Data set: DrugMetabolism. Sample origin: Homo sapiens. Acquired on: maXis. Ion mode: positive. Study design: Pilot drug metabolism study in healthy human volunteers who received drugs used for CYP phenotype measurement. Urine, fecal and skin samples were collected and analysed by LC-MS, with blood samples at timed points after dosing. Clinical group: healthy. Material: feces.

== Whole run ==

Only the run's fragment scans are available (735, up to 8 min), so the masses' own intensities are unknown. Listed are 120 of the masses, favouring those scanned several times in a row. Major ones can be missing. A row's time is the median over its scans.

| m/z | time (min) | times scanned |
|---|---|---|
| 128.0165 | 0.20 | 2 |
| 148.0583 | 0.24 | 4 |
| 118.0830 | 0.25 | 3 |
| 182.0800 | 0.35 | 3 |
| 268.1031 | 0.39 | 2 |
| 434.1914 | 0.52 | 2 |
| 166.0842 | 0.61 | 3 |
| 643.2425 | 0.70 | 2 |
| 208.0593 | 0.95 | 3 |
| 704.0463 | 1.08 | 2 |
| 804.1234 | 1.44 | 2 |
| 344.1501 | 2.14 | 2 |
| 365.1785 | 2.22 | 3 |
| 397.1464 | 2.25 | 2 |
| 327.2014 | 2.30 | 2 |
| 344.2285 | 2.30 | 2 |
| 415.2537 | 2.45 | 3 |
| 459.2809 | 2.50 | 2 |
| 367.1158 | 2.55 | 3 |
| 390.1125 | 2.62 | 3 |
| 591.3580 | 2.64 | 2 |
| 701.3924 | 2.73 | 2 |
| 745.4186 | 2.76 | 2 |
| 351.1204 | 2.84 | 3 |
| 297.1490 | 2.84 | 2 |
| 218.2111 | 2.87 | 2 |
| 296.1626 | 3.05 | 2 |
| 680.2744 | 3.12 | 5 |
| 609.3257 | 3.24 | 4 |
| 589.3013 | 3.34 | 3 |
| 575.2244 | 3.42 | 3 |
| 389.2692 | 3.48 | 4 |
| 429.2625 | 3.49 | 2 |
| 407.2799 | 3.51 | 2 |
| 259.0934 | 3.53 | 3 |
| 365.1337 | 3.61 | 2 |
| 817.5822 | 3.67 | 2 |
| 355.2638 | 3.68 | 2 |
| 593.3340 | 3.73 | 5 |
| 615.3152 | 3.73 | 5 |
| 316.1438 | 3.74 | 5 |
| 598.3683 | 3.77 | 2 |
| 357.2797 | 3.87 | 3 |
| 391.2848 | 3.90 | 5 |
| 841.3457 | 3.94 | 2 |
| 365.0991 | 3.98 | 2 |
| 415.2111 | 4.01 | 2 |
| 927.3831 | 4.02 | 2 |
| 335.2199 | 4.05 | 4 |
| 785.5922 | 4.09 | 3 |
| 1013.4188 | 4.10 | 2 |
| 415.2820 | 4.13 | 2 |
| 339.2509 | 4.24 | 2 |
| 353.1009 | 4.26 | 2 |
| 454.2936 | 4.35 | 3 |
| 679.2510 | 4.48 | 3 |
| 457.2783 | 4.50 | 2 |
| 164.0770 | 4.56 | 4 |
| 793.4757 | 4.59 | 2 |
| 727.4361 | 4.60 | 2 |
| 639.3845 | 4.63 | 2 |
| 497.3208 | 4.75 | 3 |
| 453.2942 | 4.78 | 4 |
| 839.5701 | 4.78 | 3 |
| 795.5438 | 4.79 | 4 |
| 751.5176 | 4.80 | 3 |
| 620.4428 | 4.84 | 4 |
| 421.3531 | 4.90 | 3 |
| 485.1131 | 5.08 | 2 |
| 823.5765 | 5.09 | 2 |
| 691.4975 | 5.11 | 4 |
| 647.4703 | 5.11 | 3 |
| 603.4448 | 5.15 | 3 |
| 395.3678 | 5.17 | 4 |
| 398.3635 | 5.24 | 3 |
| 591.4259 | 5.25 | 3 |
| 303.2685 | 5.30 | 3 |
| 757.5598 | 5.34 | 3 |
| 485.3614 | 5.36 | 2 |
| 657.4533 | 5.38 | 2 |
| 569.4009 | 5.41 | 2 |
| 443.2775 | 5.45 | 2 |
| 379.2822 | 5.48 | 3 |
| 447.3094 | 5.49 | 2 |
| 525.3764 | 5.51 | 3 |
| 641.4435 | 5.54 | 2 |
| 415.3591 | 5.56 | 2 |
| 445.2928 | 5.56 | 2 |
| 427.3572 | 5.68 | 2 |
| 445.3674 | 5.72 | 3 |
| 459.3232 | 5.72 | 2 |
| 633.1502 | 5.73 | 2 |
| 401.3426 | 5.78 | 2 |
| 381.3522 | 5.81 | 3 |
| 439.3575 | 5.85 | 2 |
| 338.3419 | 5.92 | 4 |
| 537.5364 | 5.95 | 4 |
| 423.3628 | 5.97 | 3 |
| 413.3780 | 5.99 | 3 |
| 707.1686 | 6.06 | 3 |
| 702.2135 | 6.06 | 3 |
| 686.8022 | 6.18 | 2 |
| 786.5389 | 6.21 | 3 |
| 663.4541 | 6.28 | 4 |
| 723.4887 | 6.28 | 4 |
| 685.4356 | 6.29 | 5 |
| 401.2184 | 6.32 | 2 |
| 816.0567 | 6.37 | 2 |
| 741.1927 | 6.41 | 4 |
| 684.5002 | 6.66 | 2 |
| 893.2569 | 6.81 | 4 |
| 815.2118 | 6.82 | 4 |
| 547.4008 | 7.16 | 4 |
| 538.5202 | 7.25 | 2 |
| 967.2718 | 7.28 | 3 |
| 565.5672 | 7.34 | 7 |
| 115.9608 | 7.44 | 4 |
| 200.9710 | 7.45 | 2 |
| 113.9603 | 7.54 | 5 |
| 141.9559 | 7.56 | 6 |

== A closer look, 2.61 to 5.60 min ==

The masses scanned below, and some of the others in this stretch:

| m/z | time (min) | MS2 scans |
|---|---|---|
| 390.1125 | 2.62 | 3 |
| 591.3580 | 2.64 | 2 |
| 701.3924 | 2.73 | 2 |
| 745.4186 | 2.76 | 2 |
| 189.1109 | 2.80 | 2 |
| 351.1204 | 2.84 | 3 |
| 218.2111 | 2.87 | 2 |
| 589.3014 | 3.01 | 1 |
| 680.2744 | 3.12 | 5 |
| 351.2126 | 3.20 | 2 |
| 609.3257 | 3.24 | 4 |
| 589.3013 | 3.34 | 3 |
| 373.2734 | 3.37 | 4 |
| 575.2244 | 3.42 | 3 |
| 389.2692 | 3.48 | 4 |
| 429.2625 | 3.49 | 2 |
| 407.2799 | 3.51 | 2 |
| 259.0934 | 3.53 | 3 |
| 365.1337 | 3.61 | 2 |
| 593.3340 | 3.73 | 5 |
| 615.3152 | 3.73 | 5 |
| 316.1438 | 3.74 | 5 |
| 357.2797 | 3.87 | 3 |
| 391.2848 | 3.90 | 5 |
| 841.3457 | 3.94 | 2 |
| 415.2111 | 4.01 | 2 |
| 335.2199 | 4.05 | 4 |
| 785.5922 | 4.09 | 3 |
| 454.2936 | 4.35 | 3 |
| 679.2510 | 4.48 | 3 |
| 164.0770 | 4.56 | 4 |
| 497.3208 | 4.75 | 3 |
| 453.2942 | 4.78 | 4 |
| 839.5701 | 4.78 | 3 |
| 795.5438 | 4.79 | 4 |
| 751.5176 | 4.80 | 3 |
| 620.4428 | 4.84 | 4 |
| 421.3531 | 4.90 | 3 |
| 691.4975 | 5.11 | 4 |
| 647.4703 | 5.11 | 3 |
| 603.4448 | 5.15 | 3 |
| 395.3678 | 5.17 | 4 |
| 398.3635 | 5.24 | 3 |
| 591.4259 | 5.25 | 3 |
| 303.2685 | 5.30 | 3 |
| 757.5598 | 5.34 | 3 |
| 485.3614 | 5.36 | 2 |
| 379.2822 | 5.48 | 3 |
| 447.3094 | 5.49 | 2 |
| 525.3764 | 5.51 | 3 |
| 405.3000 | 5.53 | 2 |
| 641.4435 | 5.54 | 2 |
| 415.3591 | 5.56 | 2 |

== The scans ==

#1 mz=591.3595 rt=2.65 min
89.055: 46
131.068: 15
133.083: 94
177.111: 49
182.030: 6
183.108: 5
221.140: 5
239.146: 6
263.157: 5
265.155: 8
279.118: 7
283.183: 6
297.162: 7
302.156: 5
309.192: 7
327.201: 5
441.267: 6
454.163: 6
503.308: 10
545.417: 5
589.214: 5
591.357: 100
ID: Tentative composition C26H55O14+.

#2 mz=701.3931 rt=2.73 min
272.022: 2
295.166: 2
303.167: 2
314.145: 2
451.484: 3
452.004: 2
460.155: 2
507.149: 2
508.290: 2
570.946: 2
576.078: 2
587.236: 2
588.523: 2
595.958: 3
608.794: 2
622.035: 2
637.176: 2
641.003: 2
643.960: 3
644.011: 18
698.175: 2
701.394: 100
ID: Tentative composition C30H62NaO16+. This ion alone may not settle the call.

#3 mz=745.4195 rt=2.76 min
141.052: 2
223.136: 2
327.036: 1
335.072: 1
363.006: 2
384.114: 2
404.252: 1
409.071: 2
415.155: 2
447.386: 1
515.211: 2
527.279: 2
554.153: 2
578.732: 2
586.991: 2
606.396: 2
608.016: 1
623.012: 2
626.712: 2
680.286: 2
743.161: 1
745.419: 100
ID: Ion formula C32H66NaO17+; adduct and structure open. This ion alone may not settle the call.

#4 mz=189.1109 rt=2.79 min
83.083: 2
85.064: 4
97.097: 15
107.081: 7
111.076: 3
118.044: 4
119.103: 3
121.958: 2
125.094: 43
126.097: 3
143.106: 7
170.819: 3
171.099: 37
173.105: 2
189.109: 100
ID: [M+H]+ of C9H16O4; best candidate, uncertain: Azelaic acid, O=C(O)CCCCCCCC(=O)O. Confidence 0.68. Class: Fatty Acyls.
Peak formulas, by exact mass:
- 85.064 C5H9O+
- 125.094 C8H13O+ (CH2O2 + H2O lost)
- 143.106 C8H15O2+ (CH2O2 lost)
- 171.099 C9H15O3+ (H2O lost)
- 189.109 precursor
Chance of each structure for C9H16O4 [M+H]+:
- Azelaic acid, O=C(O)CCCCCCCC(=O)O, p=0.68
- something else, p=0.32

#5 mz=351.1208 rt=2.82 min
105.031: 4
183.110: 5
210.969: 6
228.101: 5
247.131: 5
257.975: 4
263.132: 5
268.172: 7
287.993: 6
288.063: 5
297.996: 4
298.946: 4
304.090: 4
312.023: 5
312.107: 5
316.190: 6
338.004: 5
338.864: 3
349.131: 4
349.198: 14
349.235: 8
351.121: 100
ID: Tentative composition C19H20NaO5+. This ion alone may not settle the call.

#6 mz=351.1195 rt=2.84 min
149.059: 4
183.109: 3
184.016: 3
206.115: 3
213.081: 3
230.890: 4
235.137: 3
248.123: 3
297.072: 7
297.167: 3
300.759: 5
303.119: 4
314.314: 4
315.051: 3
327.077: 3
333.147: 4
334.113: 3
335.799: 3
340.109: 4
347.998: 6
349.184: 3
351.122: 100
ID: Tentative composition C19H20NaO5+. This ion alone may not settle the call.

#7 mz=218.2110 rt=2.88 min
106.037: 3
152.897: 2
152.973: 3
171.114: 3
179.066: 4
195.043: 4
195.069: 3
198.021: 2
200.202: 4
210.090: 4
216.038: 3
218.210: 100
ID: Tentative composition C12H28NO2+. A better scan would help confirm this.

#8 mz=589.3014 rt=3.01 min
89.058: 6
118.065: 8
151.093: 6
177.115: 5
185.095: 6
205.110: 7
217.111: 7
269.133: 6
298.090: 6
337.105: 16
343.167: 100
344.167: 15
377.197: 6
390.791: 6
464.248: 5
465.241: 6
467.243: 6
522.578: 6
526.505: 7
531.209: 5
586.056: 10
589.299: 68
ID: Tentative composition C33H41N4O6+. Confidence 0.61.
Peak formulas, by exact mass:
- 118.065 C8H8N+
- 185.095 C13H13O+
- 269.133 C21H17+
- 337.105 C20H17O5+
- 464.248 C27H34N3O4+
- 589.299 precursor
Chance of each structure for C33H40N4O6 [M+H]+:
- C=CC1=C(C)C(CC2=NC(=Cc3[nH]c(CC4NC(=O)C(C)=C4CC)c(C)c3CCC(=O)O)C(CCC(=O)O)=C2C)NC1=O, p=0.49
- something else, p=0.51

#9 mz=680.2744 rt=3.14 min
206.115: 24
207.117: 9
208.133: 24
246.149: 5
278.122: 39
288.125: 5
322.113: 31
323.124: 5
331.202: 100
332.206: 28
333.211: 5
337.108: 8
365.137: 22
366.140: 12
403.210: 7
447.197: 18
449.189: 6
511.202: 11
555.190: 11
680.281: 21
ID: Formula candidates: C29H46NO17+ 0.21.

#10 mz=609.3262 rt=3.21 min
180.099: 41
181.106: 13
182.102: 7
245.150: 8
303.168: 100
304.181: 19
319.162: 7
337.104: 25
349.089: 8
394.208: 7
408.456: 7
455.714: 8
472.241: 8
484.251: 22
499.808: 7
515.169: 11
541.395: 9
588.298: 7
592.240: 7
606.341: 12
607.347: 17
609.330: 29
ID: Likely formula C33H44N4O7 ([M+H]+, ion C33H45N4O7+). Confidence 0.78. Class: Tetrapyrroles and derivatives. A better scan would help confirm this.
Peak formulas, by exact mass:
- 303.168 C17H23N2O3+
- 304.181 C20H22N3+
- 349.089 C18H13N4O4+
- 394.208 C23H28N3O3+
- 472.241 C25H34N3O6+
- 484.251 C31H34NO4+
- 609.330 precursor
Chance of each structure for C33H44N4O7 [M+H]+:
- CCC1=C(C)C(Cc2[nH]c(Cc3[nH]c(CC4NC(=O)C(C)=C4CCO)c(C)c3CCC(=O)O)c(CCC(=O)O)c2C)NC1=O, p=0.22
- CC=C1C(=O)NC(Cc2[nH]c(Cc3[nH]c(=CC4NC(=O)C(C)C4CC)c(=CO)c3CCC(=O)O)c(CCC(=O)O)c2C)C1C, p=0.03
- CCC1C(=O)NC(Cc2[nH]c(Cc3[nH]c(C=C4NC(=O)C(C)C4CC)c(C)c3CCC(=O)O)c(CCC(=O)O)c2C)C1=CO, p=0.03
- something else, p=0.72

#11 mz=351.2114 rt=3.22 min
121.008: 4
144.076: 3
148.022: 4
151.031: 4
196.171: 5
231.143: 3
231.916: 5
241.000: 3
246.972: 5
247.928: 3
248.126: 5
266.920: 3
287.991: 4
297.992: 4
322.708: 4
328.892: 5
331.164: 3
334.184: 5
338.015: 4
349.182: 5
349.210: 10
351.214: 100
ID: Tentative composition C18H32NaO5+. A better scan would help confirm this.

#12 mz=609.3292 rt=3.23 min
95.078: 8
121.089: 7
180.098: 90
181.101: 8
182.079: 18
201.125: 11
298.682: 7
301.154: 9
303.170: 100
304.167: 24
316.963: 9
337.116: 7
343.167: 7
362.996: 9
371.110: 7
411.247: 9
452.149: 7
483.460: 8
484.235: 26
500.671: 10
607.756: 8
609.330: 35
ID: Likely formula C33H44N4O7 ([M+H]+, ion C33H45N4O7+). A better scan would help confirm this. Confidence 0.79.
Peak formulas, by exact mass:
- 371.110 C20H19O7+
- 609.330 precursor
Chance of each structure for C33H44N4O7 [M+H]+:
- CCC1=C(C)C(Cc2[nH]c(Cc3[nH]c(CC4NC(=O)C(C)=C4CCO)c(C)c3CCC(=O)O)c(CCC(=O)O)c2C)NC1=O, p=0.22
- CC=C1C(=O)NC(Cc2[nH]c(Cc3[nH]c(=CC4NC(=O)C(C)C4CC)c(=CO)c3CCC(=O)O)c(CCC(=O)O)c2C)C1C, p=0.03
- CCC1C(=O)NC(Cc2[nH]c(Cc3[nH]c(C=C4NC(=O)C(C)C4CC)c(C)c3CCC(=O)O)c(CCC(=O)O)c2C)C1=CO, p=0.03
- something else, p=0.72

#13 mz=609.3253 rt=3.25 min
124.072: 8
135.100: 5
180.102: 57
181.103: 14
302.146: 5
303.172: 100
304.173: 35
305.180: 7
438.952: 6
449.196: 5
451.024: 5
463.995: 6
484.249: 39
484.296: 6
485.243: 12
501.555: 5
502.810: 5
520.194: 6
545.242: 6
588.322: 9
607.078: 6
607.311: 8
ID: Likely formula C33H44N4O7 ([M+H]+, ion C33H45N4O7+). Confidence 0.79. Class: Tetrapyrroles and derivatives. A better scan would help confirm this.
Peak formulas, by exact mass:
- 135.100 C6H15O3+
- 180.102 C10H14NO2+
- 305.180 C12H25N4O5+
- 449.196 C27H29O6+
- 484.249 C31H34NO4+
- 485.243 C30H33N2O4+
Chance of each structure for C33H44N4O7 [M+H]+:
- CCC1=C(C)C(Cc2[nH]c(Cc3[nH]c(CC4NC(=O)C(C)=C4CCO)c(C)c3CCC(=O)O)c(CCC(=O)O)c2C)NC1=O, p=0.22
- CC=C1C(=O)NC(Cc2[nH]c(Cc3[nH]c(=CC4NC(=O)C(C)C4CC)c(=CO)c3CCC(=O)O)c(CCC(=O)O)c2C)C1C, p=0.03
- CCC1C(=O)NC(Cc2[nH]c(Cc3[nH]c(C=C4NC(=O)C(C)C4CC)c(C)c3CCC(=O)O)c(CCC(=O)O)c2C)C1=CO, p=0.03
- something else, p=0.72

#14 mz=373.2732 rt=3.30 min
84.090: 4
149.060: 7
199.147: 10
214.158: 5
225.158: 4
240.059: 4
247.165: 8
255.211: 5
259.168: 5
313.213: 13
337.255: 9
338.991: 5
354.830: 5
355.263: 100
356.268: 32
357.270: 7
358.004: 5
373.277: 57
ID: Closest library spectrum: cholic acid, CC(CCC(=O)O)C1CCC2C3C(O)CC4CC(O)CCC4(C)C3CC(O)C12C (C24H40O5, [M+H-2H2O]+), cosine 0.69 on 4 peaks; too weak to name it. Formula candidates: C24H37O3+ 0.95. Under C24H37O3+: fragment formulas: 355.263 C24H35O2+, 337.255 C24H33O+, 313.213 C21H29O2+, 259.168 C17H23O2+, 255.211 C19H27+, 199.147 C15H19+, 149.060 C9H9O2+. Mass differences fit H2O to 355.263.

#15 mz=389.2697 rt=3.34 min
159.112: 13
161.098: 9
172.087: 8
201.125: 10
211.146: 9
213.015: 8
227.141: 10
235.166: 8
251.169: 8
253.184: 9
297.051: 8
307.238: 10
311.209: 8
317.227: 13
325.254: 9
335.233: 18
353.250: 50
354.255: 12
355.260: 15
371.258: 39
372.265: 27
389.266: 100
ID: Tentative composition C24H37O4+. Confidence 0.84. Class: Steroids and steroid derivatives.
Peak formulas, by exact mass:
- 201.125 C14H17O+
- 211.146 C16H19+
- 227.141 C16H19O+
- 307.238 C23H31+
- 317.227 C24H29+
- 325.254 C23H33O+ (CH2O2 + H2O lost)
- 335.233 C24H31O+ (3 H2O lost)
- 353.250 C24H33O2+ (2 H2O lost)
- 371.258 C24H35O3+ (H2O lost)
- 389.266 precursor
Chance of each structure:
- 3,12-Diketocholanic acid, CC(CCC(=O)O)C1CCC2C3CCC4CC(=O)CCC4(C)C3CC(=O)C12C as [M+H]+, p=0.14
- CC(CCC(=O)O)C1CCC2C3C(O)C(O)C4CC(O)CCC4(C)C3CC(O)C12C as [M+H-2H2O]+, p=0.04
- something else, p=0.82

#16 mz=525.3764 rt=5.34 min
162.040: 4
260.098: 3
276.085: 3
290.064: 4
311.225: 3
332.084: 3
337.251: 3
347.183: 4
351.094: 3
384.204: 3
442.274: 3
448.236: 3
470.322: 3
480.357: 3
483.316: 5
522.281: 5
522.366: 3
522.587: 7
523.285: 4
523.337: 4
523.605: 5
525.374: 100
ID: Tentative composition C28H54NaO7+. A better scan would help confirm this.

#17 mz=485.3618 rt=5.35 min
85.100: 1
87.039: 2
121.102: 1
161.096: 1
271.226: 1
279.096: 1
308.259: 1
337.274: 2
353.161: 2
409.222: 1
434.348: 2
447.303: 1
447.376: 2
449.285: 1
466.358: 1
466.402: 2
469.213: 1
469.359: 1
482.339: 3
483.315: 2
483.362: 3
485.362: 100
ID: Tentative composition C29H50NaO4+. This ion alone may not settle the call.

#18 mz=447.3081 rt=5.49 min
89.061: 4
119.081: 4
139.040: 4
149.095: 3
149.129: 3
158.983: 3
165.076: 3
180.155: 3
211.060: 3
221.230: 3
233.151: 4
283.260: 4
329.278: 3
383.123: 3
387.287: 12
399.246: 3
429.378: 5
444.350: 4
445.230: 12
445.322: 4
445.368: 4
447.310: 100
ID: Mass differences fit C2H4O2 to 387.287. Low-mass fragments fit 89.061 C4H9O2+.

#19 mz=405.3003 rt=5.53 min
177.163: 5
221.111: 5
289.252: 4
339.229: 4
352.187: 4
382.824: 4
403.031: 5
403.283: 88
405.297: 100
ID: Tentative composition C25H41O4+.

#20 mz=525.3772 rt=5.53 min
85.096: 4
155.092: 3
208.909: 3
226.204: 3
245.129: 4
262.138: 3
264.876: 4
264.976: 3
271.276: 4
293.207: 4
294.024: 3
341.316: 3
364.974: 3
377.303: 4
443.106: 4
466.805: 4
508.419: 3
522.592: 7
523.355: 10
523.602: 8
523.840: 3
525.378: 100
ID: Tentative composition C28H54NaO7+. A better scan would help confirm this.

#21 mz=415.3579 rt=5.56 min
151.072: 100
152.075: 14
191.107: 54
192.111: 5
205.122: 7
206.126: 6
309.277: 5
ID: Tentative composition C28H47O2+. A better scan would help confirm this. Some main peaks are unassigned, so the spectrum may be mixed.

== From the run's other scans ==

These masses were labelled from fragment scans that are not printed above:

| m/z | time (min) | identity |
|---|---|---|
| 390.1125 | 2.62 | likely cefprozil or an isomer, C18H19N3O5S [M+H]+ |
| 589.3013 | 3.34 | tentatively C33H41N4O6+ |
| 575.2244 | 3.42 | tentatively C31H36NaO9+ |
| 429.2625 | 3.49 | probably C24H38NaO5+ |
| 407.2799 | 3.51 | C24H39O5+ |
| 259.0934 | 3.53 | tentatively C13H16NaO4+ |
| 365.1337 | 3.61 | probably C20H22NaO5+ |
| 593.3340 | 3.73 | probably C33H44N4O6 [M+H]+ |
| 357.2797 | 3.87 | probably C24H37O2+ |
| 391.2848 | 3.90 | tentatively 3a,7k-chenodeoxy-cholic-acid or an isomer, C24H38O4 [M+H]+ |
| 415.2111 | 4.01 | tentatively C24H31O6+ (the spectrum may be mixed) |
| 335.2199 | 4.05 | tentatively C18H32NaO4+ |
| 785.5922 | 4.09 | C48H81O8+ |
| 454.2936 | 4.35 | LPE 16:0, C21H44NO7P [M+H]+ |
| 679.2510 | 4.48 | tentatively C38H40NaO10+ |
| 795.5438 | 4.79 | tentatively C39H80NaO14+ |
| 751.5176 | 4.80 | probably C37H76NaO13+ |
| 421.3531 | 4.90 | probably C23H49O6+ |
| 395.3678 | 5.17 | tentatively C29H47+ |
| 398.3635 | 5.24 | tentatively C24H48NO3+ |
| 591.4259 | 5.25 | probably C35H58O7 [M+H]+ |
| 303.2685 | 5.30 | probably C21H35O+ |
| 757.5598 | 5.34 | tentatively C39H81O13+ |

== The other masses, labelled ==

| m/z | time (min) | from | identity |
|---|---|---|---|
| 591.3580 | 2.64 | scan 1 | tentatively C26H55O14+, in a PEG-type series, so probably a contaminant |
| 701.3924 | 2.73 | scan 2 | tentatively C30H62NaO16+ |
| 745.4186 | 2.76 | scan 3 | probably C32H66NaO17+ |
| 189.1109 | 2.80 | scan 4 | tentatively Azelaic acid, C9H16O4 [M+H]+ |
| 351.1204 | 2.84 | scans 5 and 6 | tentatively C19H20NaO5+ |
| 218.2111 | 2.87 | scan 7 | tentatively C12H28NO2+ |
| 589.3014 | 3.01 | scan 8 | tentatively C33H41N4O6+ |
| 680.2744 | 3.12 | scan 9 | unassigned |
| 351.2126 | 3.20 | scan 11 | tentatively C18H32NaO5+ |
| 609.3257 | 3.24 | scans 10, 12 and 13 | probably C33H44N4O7 [M+H]+ |
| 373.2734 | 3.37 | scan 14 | unassigned |
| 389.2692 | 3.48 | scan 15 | tentatively C24H37O4+ |
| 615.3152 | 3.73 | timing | probably [M+Na]+ of the molecule that gives 593.3340 (C33H44N4O6) |
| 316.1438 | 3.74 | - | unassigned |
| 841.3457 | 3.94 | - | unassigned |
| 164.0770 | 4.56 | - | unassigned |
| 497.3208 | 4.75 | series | probably an ethoxylated polymer, one of a series with steps of C2H4O |
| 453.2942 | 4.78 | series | probably an ethoxylated polymer, one of a series with steps of C2H4O |
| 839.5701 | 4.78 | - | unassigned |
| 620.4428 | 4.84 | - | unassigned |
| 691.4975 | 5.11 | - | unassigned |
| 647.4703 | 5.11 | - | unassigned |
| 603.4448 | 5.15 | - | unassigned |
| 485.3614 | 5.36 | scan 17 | tentatively C29H50NaO4+ |
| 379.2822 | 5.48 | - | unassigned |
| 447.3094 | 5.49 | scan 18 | unassigned |
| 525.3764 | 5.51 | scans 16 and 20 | tentatively C28H54NaO7+, in a PEG-type series, so probably a contaminant |
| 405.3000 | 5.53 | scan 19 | tentatively C25H41O4+ |
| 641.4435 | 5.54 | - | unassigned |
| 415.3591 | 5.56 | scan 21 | tentatively C28H47O2+ (the spectrum may be mixed) |

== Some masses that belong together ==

- At 3.73 min, 2 masses probably come from one molecule, C33H44N4O6: 593.3340 [M+H]+ and 615.3152 [M+Na]+.